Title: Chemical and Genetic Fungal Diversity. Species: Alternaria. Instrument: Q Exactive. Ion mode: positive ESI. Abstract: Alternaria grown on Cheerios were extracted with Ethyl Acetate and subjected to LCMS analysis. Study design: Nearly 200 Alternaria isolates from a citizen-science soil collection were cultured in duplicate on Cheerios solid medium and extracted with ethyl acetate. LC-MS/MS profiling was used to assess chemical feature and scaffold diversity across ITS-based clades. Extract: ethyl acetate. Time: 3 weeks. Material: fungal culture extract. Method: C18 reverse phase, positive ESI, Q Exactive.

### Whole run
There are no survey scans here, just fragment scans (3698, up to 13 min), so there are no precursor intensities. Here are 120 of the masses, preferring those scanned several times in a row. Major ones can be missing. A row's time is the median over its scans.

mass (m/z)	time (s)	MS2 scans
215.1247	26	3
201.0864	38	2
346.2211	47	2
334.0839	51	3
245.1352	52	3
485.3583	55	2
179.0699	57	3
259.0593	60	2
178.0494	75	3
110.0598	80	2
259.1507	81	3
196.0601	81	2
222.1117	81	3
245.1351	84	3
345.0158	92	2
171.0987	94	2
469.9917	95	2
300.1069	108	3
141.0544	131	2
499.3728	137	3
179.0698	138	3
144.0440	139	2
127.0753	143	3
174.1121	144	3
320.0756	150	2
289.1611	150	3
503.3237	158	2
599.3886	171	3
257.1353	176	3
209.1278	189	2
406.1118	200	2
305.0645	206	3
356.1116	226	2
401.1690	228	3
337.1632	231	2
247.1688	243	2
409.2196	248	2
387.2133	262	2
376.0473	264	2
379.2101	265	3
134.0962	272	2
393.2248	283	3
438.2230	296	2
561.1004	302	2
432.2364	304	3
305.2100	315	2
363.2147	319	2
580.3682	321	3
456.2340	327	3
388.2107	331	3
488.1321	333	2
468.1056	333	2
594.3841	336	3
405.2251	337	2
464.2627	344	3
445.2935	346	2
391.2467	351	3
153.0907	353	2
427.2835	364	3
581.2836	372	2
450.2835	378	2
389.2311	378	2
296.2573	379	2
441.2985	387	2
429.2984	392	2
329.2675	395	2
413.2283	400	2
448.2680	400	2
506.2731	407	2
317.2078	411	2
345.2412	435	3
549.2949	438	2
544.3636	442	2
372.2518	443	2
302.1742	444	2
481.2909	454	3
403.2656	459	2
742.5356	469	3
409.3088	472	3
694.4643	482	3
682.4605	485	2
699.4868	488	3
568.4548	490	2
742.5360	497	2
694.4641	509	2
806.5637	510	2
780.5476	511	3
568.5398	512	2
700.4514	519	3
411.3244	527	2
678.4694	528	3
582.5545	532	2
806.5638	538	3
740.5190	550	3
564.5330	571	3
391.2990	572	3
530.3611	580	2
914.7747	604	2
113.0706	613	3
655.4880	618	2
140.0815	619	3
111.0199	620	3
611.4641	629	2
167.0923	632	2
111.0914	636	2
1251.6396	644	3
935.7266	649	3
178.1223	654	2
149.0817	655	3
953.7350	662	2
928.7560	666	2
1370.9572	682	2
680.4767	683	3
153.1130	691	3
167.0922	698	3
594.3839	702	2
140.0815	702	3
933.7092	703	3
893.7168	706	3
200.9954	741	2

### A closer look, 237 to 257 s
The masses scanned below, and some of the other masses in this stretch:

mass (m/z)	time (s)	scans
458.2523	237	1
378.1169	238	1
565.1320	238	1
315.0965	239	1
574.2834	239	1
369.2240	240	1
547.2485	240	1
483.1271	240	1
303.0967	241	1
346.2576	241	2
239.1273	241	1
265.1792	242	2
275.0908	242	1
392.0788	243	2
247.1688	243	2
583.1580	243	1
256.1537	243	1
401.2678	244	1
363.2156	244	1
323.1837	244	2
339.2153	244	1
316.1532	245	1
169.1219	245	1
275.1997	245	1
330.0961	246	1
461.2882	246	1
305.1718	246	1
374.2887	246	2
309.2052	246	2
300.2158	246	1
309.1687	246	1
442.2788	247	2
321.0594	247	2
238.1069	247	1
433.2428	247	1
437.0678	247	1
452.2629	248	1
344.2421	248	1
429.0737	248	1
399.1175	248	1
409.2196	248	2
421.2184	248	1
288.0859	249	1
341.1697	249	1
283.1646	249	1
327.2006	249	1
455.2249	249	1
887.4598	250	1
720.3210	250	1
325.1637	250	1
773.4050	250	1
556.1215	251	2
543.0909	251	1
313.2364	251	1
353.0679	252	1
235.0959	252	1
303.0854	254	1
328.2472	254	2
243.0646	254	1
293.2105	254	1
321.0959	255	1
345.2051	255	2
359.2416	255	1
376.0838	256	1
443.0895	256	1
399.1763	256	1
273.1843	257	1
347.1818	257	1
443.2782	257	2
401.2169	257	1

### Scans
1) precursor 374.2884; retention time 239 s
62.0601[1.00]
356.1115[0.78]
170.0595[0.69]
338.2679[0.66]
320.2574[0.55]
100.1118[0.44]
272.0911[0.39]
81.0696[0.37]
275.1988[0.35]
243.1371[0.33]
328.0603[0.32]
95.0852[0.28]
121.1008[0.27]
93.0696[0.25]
Tentative composition C20H40NO5+.
Annotated peaks: 62.0601 = C2H8NO+; 81.0696 = C6H9+; 93.0696 = C7H9+; 95.0852 = C7H11+; 100.1118 = C6H14N+; 275.1988 = C18H27O2+; 320.2574 = C20H34NO2+ (loss of 3 H2O); 338.2679 = C20H36NO3+ (loss of 2 H2O)

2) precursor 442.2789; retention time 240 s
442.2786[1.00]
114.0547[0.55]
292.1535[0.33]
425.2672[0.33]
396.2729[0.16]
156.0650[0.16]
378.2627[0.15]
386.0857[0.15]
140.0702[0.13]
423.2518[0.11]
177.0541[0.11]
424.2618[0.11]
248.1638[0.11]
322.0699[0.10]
Tentative composition C23H40NO7+. A better scan would help confirm this.
Annotated peaks: 114.0547 = C5H8NO2+; 140.0702 = C7H10NO2+; 156.0650 = C7H10NO3+; 177.0541 = C10H9O3+; 248.1638 = C15H22NO2+; 378.2627 = C22H36NO4+ (loss of CH2O2 + H2O); 396.2729 = C22H38NO5+ (loss of CH2O2); 442.2786 = C23H40NO7+ (precursor)

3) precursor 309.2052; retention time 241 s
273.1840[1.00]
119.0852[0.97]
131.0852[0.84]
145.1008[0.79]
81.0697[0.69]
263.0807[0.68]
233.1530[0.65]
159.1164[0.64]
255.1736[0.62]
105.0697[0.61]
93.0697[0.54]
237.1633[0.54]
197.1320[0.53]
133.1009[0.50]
The ion is C18H29O4+.
Annotated peaks: 81.0697 = C6H9+; 93.0697 = C7H9+; 105.0697 = C8H9+; 119.0852 = C9H11+; 131.0852 = C10H11+; 133.1009 = C10H13+; 145.1008 = C11H13+; 159.1164 = C12H15+; 197.1320 = C15H17+; 233.1530 = C15H21O2+ (loss of C3H8O2); 237.1633 = C18H21+; 255.1736 = C18H23O+ (loss of 3 H2O); 273.1840 = C18H25O2+ (loss of 2 H2O)

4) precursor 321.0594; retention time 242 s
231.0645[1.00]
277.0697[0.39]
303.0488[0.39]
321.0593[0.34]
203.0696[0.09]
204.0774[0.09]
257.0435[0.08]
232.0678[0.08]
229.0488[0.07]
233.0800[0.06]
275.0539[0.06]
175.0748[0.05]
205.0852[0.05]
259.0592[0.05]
C15H12O8, [M+H]+: alternarian acid or an isomer (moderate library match). COc1cc(O)c(C(=O)O)c(-c2c(C)cc(C(=O)O)oc2=O)c1.
Annotated peaks: 231.0645 = C13H11O4+ (loss of C2H2O4); 257.0435 = C14H9O5+ (loss of CH2O2 + H2O); 259.0592 = C14H11O5+ (loss of CH2O3); 275.0539 = C14H11O6+ (loss of CH2O2); 277.0697 = C14H13O6+ (loss of CO2); 303.0488 = C15H11O7+ (loss of H2O); 321.0593 = C15H13O8+ (precursor)

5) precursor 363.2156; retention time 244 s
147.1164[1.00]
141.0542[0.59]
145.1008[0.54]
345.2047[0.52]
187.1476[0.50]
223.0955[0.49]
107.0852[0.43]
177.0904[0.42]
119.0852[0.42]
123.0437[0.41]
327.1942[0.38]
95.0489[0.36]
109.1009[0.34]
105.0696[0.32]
C21H31O5+; most likely C21H30O5 as [M+H]+. No structure assigned.
Annotated peaks: 95.0489 = C6H7O+; 105.0696 = C8H9+; 107.0852 = C8H11+; 109.1009 = C8H13+; 119.0852 = C9H11+; 123.0437 = C7H7O2+; 141.0542 = C7H9O3+; 145.1008 = C11H13+; 147.1164 = C11H15+; 177.0904 = C11H13O2+; 187.1476 = C14H19+; 223.0955 = C12H15O4+; 327.1942 = C21H27O3+ (loss of 2 H2O); 345.2047 = C21H29O4+ (loss of H2O)

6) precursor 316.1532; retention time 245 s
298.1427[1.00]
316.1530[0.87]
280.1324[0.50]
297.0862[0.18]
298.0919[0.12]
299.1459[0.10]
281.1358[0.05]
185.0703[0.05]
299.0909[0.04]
C18H22NO4+; most likely C18H21NO4 as [M+H]+. No structure assigned.
Annotated peaks: 280.1324 = C18H18NO2+ (loss of 2 H2O); 298.1427 = C18H20NO3+ (loss of H2O); 316.1530 = C18H22NO4+ (precursor)

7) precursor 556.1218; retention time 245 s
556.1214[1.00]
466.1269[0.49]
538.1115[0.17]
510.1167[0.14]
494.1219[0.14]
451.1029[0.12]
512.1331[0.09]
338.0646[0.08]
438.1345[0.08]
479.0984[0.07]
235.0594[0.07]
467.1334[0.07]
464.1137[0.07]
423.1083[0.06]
C30H22NO10+; most likely C30H21NO10 as [M+H]+. No structure assigned.
Annotated peaks: 235.0594 = C12H11O5+; 338.0646 = C18H12NO6+; 423.1083 = C26H17NO5+•; 451.1029 = C27H17NO6+•; 466.1269 = C28H20NO6+ (loss of C2H2O4); 467.1334 = C28H21NO6+•; 479.0984 = C28H17NO7+•; 494.1219 = C29H20NO7+ (loss of CH2O3); 510.1167 = C29H20NO8+ (loss of CH2O2); 512.1331 = C29H22NO8+ (loss of CO2); 538.1115 = C30H20NO9+ (loss of H2O); 556.1214 = C30H22NO10+ (precursor)

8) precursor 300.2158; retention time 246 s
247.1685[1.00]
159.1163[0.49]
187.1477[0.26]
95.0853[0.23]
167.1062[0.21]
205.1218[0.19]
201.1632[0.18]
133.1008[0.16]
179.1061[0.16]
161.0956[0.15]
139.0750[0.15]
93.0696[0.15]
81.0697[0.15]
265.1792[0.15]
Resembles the [M+NH4]+ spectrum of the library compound (CC(CCC1(C)C(C)CCC2(CO)C(CO)=CCCC21)CC(=O)O, m/z 356.2795); the precursor differs by -C4H8. (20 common, 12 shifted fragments) Likely C16H26O4, observed as [M+NH4]+. The formula is firmer than the structure.
Annotated peaks: 81.0697 = C6H9+; 93.0696 = C7H9+; 95.0853 = C7H11+; 133.1008 = C10H13+; 159.1163 = C12H15+; 187.1477 = C14H19+; 201.1632 = C15H21+; 205.1218 = C13H17O2+; 247.1685 = C16H23O2+ (loss of 2 H2O + NH3); 265.1792 = C16H25O3+ (loss of H2O + NH3)

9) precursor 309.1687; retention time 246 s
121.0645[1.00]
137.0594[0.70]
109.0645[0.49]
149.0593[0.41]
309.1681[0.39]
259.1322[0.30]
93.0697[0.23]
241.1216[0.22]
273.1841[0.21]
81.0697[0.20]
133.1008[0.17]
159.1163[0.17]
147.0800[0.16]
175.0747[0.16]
The ion is C17H25O5+.
Annotated peaks: 81.0697 = C6H9+; 93.0697 = C7H9+; 109.0645 = C7H9O+; 121.0645 = C8H9O+; 133.1008 = C10H13+; 137.0594 = C8H9O2+; 147.0800 = C10H11O+; 149.0593 = C9H9O2+; 159.1163 = C12H15+; 175.0747 = C11H11O2+; 241.1216 = C16H17O2+; 259.1322 = C16H19O3+; 309.1681 = C17H25O5+ (precursor)

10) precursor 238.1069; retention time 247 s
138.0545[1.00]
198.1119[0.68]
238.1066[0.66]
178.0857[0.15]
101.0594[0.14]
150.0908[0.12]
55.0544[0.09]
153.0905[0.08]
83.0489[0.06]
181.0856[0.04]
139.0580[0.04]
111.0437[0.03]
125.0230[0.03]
C12H16NO4+; most likely C12H16NO4 as [M]+. No structure assigned.
Annotated peaks: 55.0544 = C4H7+; 83.0489 = C5H7O+; 101.0594 = C5H9O2+; 138.0545 = C7H8NO2+; 150.0908 = C9H12NO+ (loss of C3H4O3); 153.0905 = C9H13O2+ (loss of C3H3NO2); 178.0857 = C10H12NO2+ (loss of C2H4O2); 181.0856 = C10H13O3+ (loss of C2H3NO); 238.1066 = C12H16NO4+ (precursor)
Candidates for C12H16NO4 [M]+, with the chance of each: 0.12 COC(=O)c1ccc[n+](CCCCC(=O)O)c1 (in silico); 0.88 none of these

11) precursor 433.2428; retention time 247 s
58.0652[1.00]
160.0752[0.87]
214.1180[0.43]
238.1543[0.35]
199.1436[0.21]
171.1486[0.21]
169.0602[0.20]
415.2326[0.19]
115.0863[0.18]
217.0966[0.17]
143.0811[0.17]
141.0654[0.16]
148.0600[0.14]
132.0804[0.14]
Tentatively CC(C)CC1NC(=O)C(C)N(C)C(=O)CNC(=O)C(C(O)c2ccccc2)N(C)C1=O or a related isomer (C22H32N4O5, [M+H]+). Likely class: Carboxylic acids and derivatives.
Annotated peaks: 58.0652 = C3H8N+; 115.0863 = C5H11N2O+; 132.0804 = C9H10N+; 141.0654 = C6H9N2O2+; 143.0811 = C6H11N2O2+; 148.0600 = C5H10NO4+; 160.0752 = C10H10NO+; 169.0602 = C7H9N2O3+; 171.1486 = C9H19N2O+; 199.1436 = C10H19N2O2+; 214.1180 = C9H16N3O3+; 217.0966 = C12H13N2O2+; 238.1543 = C12H20N3O2+; 415.2326 = C22H31N4O4+ (loss of H2O)

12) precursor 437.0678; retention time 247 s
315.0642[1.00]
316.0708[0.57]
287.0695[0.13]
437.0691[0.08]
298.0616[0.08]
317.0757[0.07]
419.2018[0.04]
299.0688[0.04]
No formula scored well. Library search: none.

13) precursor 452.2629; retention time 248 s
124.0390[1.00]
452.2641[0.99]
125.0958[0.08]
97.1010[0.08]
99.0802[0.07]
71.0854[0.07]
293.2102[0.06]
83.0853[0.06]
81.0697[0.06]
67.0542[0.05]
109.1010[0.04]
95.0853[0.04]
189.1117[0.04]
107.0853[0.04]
Tentative formulas, best first: C24H38NO7+ 0.86. If C24H38NO7+: assigned product ions: 293.2102 C18H29O3+, 125.0958 C8H13O+, 109.1010 C8H13+, 99.0802 C6H11O+, 97.1010 C7H13+, 95.0853 C7H11+, 83.0853 C6H11+, 81.0697 C6H9+, 71.0854 C5H11+, 67.0542 C5H7+. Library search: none.

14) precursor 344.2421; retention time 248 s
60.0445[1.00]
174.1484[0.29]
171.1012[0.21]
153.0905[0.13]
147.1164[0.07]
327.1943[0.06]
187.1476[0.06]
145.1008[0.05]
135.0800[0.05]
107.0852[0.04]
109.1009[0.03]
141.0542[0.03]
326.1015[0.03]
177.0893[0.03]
Tentative composition C18H34NO5+.
Annotated peaks: 60.0445 = C2H6NO+; 135.0800 = C9H11O+; 145.1008 = C11H13+; 147.1164 = C11H15+; 153.0905 = C9H13O2+; 171.1012 = C9H15O3+; 174.1484 = C9H20NO2+; 187.1476 = C14H19+
Candidates for C18H30O5 [M+NH4]+, with the chance of each: 0.21 CC1C(O)C=C2CCCCC2C1CCC(O)CC(O)CC(=O)O; 0.79 none of these

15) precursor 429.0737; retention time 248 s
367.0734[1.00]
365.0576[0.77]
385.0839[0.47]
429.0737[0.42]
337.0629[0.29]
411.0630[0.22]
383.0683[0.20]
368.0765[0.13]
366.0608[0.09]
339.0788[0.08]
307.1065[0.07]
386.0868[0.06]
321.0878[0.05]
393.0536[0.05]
C20H17N2O7S+; most likely C20H16N2O7S as [M+H]+. No structure assigned.
Annotated peaks: 307.1065 = C18H15N2O3+; 337.0629 = C18H13N2O3S+ (loss of C2H4O4); 339.0788 = C18H15N2O3S+ (loss of C2H2O4); 365.0576 = C19H13N2O4S+ (loss of CH2O2 + H2O); 367.0734 = C19H15N2O4S+ (loss of CH2O3); 383.0683 = C19H15N2O5S+ (loss of CH2O2); 385.0839 = C19H17N2O5S+ (loss of CO2); 393.0536 = C20H13N2O5S+ (loss of 2 H2O); 411.0630 = C20H15N2O6S+ (loss of H2O); 429.0737 = C20H17N2O7S+ (precursor)

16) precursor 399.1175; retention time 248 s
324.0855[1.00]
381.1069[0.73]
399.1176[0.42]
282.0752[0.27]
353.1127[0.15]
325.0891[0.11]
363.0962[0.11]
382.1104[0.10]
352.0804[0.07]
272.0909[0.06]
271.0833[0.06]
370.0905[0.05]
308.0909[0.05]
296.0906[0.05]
C20H19N2O7+; most likely C20H18N2O7 as [M+H]+. No structure assigned.
Annotated peaks: 272.0909 = C15H14NO4+; 282.0752 = C16H12NO4+; 296.0906 = C17H14NO4+; 308.0909 = C18H14NO4+ (loss of C2H5NO3); 324.0855 = C18H14NO5+ (loss of C2H5NO2); 352.0804 = C19H14NO6+ (loss of CH5NO); 353.1127 = C19H17N2O5+ (loss of CH2O2); 363.0962 = C20H15N2O5+ (loss of 2 H2O); 370.0905 = C19H16NO7+ (loss of CH3N); 381.1069 = C20H17N2O6+ (loss of H2O); 399.1176 = C20H19N2O7+ (precursor)

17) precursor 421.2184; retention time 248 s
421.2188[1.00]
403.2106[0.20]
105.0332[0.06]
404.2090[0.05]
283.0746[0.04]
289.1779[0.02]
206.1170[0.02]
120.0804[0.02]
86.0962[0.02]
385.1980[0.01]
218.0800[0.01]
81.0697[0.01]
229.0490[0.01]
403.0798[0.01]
The ion is C21H34NaO7+. A better scan would help confirm this.

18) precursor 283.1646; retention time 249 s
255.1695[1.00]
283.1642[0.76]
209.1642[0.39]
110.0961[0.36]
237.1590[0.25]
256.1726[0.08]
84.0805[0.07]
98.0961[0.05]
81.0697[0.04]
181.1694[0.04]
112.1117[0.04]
C14H23N2O4+; most likely C14H22N2O4 as [M+H]+. No structure assigned. Likely class: Carboxylic acids and derivatives.
Annotated peaks: 81.0697 = C6H9+; 84.0805 = C5H10N+; 98.0961 = C6H12N+; 110.0961 = C7H12N+; 181.1694 = C11H21N2+; 209.1642 = C12H21N2O+ (loss of C2H2O3); 237.1590 = C13H21N2O2+ (loss of CH2O2); 255.1695 = C13H23N2O3+ (loss of CO); 283.1642 = C14H23N2O4+ (precursor)

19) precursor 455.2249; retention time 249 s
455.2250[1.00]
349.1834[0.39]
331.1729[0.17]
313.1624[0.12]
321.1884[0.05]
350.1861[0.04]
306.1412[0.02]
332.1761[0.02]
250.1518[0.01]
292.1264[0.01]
Comes out with scan 11, and the two masses fit one molecule, C22H32N4O5, as [M+H]+ there and [M+Na]+ here. Tentatively CC(C)CC1NC(=O)C(C)N(C)C(=O)CNC(=O)C(C(O)c2ccccc2)N(C)C1=O or a related isomer (C22H32N4O5, [M+Na]+).
Annotated peaks: 306.1412 = C13H21N3NaO4+; 313.1624 = C15H22N4NaO2+; 321.1884 = C14H26N4NaO3+; 331.1729 = C15H24N4NaO3+; 349.1834 = C15H26N4NaO4+; 455.2250 = C22H32N4NaO5+ (precursor)

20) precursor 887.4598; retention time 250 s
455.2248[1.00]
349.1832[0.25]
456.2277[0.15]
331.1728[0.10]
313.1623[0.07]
Appears at about the same time as scan 11, and together they fit one molecule, C22H32N4O5, as [M+H]+ there and [2M+Na]+ here. The ion is then C44H64N8NaO10+.

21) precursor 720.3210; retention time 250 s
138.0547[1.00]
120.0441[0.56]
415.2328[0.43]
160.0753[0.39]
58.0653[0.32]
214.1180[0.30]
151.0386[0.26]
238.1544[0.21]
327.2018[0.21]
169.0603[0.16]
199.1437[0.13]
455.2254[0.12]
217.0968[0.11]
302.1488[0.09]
Fragments with one fitting formula: 169.0603 C7H9N2O3+, 138.0547 C7H8NO2+, 58.0653 C3H8N+. Tentative formulas, best first: C38H50N5O5S2+ 0.09. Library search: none.

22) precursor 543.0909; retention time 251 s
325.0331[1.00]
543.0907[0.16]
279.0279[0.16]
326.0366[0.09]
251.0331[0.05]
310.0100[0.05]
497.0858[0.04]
Tentative formulas, best first: C21H23N2O13S+ 0.36. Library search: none.

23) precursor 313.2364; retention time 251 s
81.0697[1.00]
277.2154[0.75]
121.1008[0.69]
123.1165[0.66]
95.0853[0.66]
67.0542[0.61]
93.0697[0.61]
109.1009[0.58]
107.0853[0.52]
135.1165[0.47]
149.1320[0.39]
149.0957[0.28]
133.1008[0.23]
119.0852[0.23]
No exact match. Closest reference: 11-deoxy Prostaglandin F1-beta, CCCCCC(O)C=CC1CCC(O)C1CCCCCCC(=O)O ([M+H]+ 341.2686), shifted by -28.0313 (-C2H4). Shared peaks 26, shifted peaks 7. Formula C18H32O4, [M+H]+. The formula is firmer than the structure.
Annotated peaks: 67.0542 = C5H7+; 81.0697 = C6H9+; 93.0697 = C7H9+; 95.0853 = C7H11+; 107.0853 = C8H11+; 109.1009 = C8H13+; 119.0852 = C9H11+; 123.1165 = C9H15+; 133.1008 = C10H13+; 135.1165 = C10H15+; 149.1320 = C11H17+; 277.2154 = C18H29O2+ (loss of 2 H2O)

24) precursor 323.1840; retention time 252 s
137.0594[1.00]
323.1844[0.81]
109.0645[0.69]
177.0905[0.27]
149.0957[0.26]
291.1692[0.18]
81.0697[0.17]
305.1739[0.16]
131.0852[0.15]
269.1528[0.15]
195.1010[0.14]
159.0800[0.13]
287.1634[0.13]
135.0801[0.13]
The ion is C18H27O5+.
Annotated peaks: 81.0697 = C6H9+; 109.0645 = C7H9O+; 131.0852 = C10H11+; 135.0801 = C9H11O+; 137.0594 = C8H9O2+; 149.0957 = C10H13O+; 159.0800 = C11H11O+; 177.0905 = C11H13O2+; 195.1010 = C11H15O3+; 269.1528 = C18H21O2+ (loss of 3 H2O); 287.1634 = C18H23O3+ (loss of 2 H2O); 305.1739 = C18H25O4+ (loss of H2O); 323.1844 = C18H27O5+ (precursor)

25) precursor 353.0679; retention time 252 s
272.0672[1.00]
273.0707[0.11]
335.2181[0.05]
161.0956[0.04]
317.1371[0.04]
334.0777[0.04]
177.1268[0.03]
Tentative formulas, best first: C16H17O7S+ 0.69. If right, neutral C16H16O7S, [M+H]+. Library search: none.

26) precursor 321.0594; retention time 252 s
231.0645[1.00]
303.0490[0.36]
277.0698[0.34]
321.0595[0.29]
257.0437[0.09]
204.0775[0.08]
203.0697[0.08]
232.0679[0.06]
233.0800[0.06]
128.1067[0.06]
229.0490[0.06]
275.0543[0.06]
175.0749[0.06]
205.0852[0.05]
Tentatively alternarian acid, COc1cc(O)c(C(=O)O)c(-c2c(C)cc(C(=O)O)oc2=O)c1 or a related isomer (C15H12O8, [M+H]+).
Annotated peaks: 175.0749 = C11H11O2+; 203.0697 = C12H11O3+; 205.0852 = C12H13O3+; 229.0490 = C13H9O4+ (loss of C2H4O4); 231.0645 = C13H11O4+ (loss of C2H2O4); 233.0800 = C13H13O4+ (loss of C2O4); 257.0437 = C14H9O5+ (loss of CH2O2 + H2O); 275.0543 = C14H11O6+ (loss of CH2O2); 277.0698 = C14H13O6+ (loss of CO2); 303.0490 = C15H11O7+ (loss of H2O); 321.0595 = C15H13O8+ (precursor)
Candidates for C15H12O8 [M+H]+, with the chance of each: 0.10 alternarian acid, COc1cc(O)c(C(=O)O)c(-c2c(C)cc(C(=O)O)oc2=O)c1; 0.05 Alternatain B, COc1cc(O)c(C(=O)O)c(-c2cc(=O)oc(C(=O)O)c2C)c1; 0.85 none of these

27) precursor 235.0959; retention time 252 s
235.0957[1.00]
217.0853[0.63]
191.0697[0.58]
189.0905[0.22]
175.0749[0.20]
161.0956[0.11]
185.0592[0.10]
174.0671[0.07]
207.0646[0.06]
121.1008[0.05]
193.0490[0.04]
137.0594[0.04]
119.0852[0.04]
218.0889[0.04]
C13H15O4+; most likely C13H14O4 as [M+H]+. No structure assigned.
Annotated peaks: 119.0852 = C9H11+; 137.0594 = C8H9O2+ (loss of C5H6O2); 161.0956 = C11H13O+ (loss of C2H2O3); 174.0671 = C11H10O2+•; 175.0749 = C11H11O2+ (loss of C2H4O2); 185.0592 = C12H9O2+; 189.0905 = C12H13O2+ (loss of CH2O2); 191.0697 = C11H11O3+ (loss of C2H4O); 193.0490 = C10H9O4+ (loss of C3H6); 207.0646 = C11H11O4+ (loss of C2H4); 217.0853 = C13H13O3+ (loss of H2O); 235.0957 = C13H15O4+ (precursor)

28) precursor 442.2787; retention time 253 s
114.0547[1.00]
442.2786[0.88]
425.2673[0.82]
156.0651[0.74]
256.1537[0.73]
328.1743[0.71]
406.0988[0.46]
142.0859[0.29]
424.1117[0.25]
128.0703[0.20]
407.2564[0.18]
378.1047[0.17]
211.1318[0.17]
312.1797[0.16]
Tentative composition C23H40NO7+.
Annotated peaks: 114.0547 = C5H8NO2+; 128.0703 = C6H10NO2+; 142.0859 = C7H12NO2+; 156.0651 = C7H10NO3+; 211.1318 = C12H19O3+; 256.1537 = C13H22NO4+; 312.1797 = C16H26NO5+; 328.1743 = C16H26NO6+; 442.2786 = C23H40NO7+ (precursor)

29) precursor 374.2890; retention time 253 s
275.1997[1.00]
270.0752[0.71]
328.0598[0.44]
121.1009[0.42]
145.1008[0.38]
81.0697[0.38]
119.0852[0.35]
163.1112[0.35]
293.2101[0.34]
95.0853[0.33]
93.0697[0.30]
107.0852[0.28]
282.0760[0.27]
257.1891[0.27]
Tentative composition C20H40NO5+.
Annotated peaks: 81.0697 = C6H9+; 93.0697 = C7H9+; 95.0853 = C7H11+; 107.0852 = C8H11+; 119.0852 = C9H11+; 145.1008 = C11H13+; 163.1112 = C11H15O+; 257.1891 = C18H25O+; 275.1997 = C18H27O2+; 293.2101 = C18H29O3+

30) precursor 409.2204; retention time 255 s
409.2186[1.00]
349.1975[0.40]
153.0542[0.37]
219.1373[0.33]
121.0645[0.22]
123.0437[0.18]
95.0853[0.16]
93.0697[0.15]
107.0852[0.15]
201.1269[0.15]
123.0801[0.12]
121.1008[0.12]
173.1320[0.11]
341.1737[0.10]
C22H33O7+; most likely C22H32O7 as [M+H]+. No structure assigned.
Annotated peaks: 93.0697 = C7H9+; 95.0853 = C7H11+; 107.0852 = C8H11+; 121.0645 = C8H9O+; 123.0437 = C7H7O2+; 123.0801 = C8H11O+; 153.0542 = C8H9O3+; 173.1320 = C13H17+; 201.1269 = C14H17O+; 219.1373 = C14H19O2+; 341.1737 = C21H25O4+; 409.2186 = C22H33O7+ (precursor)

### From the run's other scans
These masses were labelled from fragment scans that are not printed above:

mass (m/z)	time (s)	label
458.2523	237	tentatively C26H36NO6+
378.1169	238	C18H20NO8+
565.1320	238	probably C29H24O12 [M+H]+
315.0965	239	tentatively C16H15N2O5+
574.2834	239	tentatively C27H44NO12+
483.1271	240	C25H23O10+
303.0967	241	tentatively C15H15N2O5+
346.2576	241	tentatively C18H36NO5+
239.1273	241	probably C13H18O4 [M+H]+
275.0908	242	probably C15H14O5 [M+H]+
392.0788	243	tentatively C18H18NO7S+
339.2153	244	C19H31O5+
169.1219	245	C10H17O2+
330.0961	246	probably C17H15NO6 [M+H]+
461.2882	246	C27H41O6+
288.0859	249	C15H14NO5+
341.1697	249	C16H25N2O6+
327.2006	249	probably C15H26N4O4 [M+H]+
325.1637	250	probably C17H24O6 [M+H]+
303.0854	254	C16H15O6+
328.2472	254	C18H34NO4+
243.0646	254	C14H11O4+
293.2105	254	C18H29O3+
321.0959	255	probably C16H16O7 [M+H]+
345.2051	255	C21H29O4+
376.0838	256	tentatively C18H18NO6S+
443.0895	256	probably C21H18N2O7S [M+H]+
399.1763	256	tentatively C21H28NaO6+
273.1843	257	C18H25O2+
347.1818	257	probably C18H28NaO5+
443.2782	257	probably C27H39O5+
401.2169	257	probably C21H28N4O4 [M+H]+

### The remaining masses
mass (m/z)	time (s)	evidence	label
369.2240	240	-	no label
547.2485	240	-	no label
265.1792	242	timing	probably [M+H-H2O]+ of the molecule that gives 300.2158 (C16H26O4)
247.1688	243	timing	probably [M+H-2H2O]+ of the molecule that gives 300.2158 (C16H26O4)
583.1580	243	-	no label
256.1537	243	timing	probably [M+NH4]+ of the molecule that gives 239.1273 (C13H18O4)
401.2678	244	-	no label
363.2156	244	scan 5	probably C21H30O5 [M+H]+
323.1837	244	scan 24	C18H27O5+
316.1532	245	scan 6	probably C18H21NO4 [M+H]+
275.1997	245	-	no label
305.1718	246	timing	probably [M+Na]+ of the molecule that gives 300.2158 (C16H26O4)
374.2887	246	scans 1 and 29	tentatively C20H40NO5+
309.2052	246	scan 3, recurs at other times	C18H29O4+ (perhaps background, or a peak's tail)
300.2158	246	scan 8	probably C16H26O4 [M+NH4]+
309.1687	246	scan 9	C17H25O5+
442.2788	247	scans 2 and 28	tentatively C23H40NO7+
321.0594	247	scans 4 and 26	tentatively alternarian acid or an isomer, C15H12O8 [M+H]+
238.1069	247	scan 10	probably C12H16NO4 [M]+
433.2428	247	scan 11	tentatively CC(C)CC1NC(=O)C(C)N(C)C(=O)CNC(=O)C(C(O)c2ccccc2)N(C)C1=O or an isomer, C22H32N4O5 [M+H]+
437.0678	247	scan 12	no label
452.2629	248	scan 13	no label
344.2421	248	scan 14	tentatively C18H34NO5+
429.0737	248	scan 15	probably C20H16N2O7S [M+H]+
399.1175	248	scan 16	probably C20H18N2O7 [M+H]+
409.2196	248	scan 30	probably C22H32O7 [M+H]+
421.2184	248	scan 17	probably C21H34NaO7+
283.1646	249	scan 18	probably C14H22N2O4 [M+H]+
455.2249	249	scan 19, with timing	probably [M+Na]+ of the molecule that gives 433.2428 (C22H32N4O5)
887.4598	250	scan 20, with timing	probably [2M+Na]+ of the molecule that gives 433.2428 (C22H32N4O5)
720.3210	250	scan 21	no label
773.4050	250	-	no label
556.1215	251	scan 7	probably C30H21NO10 [M+H]+
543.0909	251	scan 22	no label
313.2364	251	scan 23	probably C18H32O4 [M+H]+
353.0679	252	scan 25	no label
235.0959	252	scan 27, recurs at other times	probably C13H14O4 [M+H]+ (perhaps background, or a peak's tail)
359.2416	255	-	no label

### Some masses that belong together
- At 241 s, 2 masses probably come from one molecule, C13H18O4: 239.1273 [M+H]+ and 256.1537 [M+NH4]+.
- At 246 s, 4 masses probably come from one molecule, C16H26O4: 300.2158 [M+NH4]+, 305.1718 [M+Na]+, 265.1792 [M+H-H2O]+ and 247.1688 [M+H-2H2O]+.
- At 247 s, 3 masses probably come from one molecule, tentatively CC(C)CC1NC(=O)C(C)N(C)C(=O)CNC(=O)C(C(O)c2ccccc2)N(C)C1=O or an isomer (C22H32N4O5): 433.2428 [M+H]+, 455.2249 [M+Na]+ and 887.4598 [2M+Na]+.